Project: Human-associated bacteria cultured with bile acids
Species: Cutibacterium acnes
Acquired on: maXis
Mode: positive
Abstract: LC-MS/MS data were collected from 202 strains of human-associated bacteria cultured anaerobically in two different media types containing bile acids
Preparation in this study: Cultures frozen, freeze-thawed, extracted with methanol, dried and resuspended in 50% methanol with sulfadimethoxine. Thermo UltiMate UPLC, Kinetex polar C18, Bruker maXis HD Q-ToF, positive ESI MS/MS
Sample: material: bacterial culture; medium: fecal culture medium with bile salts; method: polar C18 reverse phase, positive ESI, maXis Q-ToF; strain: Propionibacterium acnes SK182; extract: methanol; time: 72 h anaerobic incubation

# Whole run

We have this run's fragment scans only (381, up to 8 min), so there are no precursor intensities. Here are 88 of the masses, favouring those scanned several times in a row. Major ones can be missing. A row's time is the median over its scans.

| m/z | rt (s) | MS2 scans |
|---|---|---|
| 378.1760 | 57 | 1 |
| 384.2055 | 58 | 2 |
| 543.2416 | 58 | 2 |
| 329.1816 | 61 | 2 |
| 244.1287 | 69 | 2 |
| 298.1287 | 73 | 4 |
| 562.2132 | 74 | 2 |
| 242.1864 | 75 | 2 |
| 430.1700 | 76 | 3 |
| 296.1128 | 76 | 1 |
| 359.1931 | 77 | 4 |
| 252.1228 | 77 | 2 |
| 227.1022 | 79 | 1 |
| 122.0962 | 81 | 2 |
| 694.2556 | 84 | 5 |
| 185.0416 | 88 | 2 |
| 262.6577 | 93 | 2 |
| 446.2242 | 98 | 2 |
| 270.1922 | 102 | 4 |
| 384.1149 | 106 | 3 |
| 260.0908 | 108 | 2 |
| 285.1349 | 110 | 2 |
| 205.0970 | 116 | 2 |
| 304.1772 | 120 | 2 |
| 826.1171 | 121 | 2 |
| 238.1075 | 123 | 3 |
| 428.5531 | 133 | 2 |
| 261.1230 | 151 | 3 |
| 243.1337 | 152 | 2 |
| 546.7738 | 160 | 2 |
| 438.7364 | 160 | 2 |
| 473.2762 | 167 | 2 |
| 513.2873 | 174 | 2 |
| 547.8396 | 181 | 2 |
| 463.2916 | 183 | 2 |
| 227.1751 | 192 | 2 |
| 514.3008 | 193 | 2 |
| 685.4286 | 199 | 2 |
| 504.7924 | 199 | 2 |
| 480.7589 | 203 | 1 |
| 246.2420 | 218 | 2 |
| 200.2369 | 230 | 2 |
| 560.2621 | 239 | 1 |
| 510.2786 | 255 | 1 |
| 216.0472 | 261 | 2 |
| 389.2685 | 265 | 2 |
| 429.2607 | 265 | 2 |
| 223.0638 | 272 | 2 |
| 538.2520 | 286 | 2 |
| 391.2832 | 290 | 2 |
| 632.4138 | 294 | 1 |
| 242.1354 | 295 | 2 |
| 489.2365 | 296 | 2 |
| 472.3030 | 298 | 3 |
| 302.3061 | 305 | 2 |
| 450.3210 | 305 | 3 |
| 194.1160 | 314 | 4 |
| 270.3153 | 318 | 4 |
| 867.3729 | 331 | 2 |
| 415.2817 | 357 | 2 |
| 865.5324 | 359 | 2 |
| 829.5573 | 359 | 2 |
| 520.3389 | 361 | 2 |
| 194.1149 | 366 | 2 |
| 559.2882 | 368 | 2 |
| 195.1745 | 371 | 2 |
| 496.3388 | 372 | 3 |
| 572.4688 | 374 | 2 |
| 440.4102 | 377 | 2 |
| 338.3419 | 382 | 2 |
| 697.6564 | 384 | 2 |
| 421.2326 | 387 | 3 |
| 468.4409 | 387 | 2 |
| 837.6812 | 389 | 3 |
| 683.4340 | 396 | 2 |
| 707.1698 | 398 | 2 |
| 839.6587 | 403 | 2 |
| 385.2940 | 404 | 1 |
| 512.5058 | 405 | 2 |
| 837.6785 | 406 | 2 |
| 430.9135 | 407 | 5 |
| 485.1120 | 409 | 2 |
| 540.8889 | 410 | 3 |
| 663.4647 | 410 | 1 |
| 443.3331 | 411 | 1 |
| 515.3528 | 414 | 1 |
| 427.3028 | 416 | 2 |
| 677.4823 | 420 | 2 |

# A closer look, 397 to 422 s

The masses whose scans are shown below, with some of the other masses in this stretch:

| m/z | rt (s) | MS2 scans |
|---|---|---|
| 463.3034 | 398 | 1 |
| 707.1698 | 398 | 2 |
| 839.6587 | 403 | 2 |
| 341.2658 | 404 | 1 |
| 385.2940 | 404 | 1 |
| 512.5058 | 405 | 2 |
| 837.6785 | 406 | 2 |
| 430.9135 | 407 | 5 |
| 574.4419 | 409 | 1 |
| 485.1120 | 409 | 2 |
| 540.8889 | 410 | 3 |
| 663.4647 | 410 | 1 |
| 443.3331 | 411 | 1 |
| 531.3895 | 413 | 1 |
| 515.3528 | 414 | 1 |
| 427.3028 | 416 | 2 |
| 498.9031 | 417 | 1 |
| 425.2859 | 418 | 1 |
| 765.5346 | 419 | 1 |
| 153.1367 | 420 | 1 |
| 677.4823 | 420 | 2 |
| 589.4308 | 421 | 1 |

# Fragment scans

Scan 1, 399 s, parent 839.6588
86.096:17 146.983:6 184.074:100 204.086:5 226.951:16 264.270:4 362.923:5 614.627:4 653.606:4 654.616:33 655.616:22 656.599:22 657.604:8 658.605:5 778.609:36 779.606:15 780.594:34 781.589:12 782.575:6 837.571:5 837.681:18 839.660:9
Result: Ion formula probably C46H93N2NaO7P+.
Peak assignments:
839.660 precursor
778.609 C44H86NNaO6P+
656.599 C43H78NO3+
146.983 C4H4O4P+
86.096 C5H12N+

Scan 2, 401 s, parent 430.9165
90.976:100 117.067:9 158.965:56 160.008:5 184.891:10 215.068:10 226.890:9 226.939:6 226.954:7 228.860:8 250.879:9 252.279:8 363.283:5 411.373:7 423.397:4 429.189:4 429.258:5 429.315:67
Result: Reads as salt cluster ion.

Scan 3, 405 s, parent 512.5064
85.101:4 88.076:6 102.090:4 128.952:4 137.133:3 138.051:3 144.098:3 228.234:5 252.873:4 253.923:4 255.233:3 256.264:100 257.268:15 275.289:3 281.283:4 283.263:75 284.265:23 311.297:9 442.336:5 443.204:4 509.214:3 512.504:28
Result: Ion formula C32H66NO3+; adduct and structure open. A better scan would help confirm this.
Peak assignments:
512.504 precursor
283.263 C18H35O2+
256.264 C16H34NO+
88.076 C4H10NO+

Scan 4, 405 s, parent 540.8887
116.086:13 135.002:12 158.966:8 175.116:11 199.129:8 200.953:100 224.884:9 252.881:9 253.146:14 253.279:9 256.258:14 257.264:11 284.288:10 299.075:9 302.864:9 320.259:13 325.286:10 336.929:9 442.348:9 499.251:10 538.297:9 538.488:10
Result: Reads as inorganic or metal-containing ion. A better scan would help confirm this.

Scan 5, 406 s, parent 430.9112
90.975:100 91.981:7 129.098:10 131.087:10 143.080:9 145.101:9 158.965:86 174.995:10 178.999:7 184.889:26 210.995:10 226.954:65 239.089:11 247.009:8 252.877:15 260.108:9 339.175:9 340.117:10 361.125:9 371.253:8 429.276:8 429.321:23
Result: Reads as salt cluster ion.

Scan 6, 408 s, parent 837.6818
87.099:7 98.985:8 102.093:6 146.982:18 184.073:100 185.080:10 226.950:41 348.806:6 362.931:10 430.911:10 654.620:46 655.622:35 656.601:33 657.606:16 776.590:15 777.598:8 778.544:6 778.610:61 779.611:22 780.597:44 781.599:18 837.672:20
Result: Ion formula probably C47H95N2NaO6P+.
Peak assignments:
837.672 precursor
778.610 C44H86NNaO6P+
146.982 C2H5NaO4P+

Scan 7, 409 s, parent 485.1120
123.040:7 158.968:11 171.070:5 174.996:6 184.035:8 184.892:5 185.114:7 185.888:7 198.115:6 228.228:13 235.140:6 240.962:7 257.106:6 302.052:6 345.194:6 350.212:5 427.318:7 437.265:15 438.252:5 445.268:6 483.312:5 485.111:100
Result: Ion formula probably C23H21F3N2NaO3S+. This ion alone may not settle the call.

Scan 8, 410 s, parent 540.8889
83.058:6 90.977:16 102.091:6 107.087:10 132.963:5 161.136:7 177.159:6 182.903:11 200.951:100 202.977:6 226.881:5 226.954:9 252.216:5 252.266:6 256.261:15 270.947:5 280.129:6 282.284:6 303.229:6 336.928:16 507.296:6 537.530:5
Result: Reads as inorganic or metal-containing ion. A better scan would help confirm this.

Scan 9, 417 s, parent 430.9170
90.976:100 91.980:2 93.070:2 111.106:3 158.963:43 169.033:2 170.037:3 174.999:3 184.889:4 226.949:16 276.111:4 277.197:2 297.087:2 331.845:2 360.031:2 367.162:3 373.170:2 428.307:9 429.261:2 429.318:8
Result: Reads as salt cluster ion.

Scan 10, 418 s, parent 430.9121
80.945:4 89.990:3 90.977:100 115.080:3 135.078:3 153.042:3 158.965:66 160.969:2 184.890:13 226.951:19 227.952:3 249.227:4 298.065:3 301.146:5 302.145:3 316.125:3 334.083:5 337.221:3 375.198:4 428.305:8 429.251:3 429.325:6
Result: Reads as salt cluster ion.

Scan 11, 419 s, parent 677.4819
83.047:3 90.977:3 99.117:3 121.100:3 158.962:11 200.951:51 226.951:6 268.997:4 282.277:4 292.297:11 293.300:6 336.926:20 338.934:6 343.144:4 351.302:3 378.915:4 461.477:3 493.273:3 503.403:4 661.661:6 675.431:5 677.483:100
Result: Low-mass fragments fit 99.117 C7H15+. No formula scored well. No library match.

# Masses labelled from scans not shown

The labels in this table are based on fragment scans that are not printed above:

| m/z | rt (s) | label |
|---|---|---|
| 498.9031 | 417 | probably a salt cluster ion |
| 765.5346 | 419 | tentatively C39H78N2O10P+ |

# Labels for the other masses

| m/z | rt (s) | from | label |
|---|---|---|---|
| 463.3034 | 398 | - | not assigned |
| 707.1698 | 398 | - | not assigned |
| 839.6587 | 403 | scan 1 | tentatively C46H93N2NaO7P+ |
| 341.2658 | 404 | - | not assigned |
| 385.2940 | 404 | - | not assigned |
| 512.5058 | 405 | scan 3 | probably C32H66NO3+ |
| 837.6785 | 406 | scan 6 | tentatively C47H95N2NaO6P+ |
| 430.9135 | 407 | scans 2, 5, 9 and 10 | probably a salt cluster ion |
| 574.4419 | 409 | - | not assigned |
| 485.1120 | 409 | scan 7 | tentatively C23H21F3N2NaO3S+ |
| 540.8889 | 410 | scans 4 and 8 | probably an inorganic or metal-containing ion |
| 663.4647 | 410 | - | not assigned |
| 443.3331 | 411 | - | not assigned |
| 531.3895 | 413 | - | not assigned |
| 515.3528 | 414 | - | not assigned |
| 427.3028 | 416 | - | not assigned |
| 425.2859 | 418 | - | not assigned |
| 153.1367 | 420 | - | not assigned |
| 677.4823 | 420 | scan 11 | not assigned |
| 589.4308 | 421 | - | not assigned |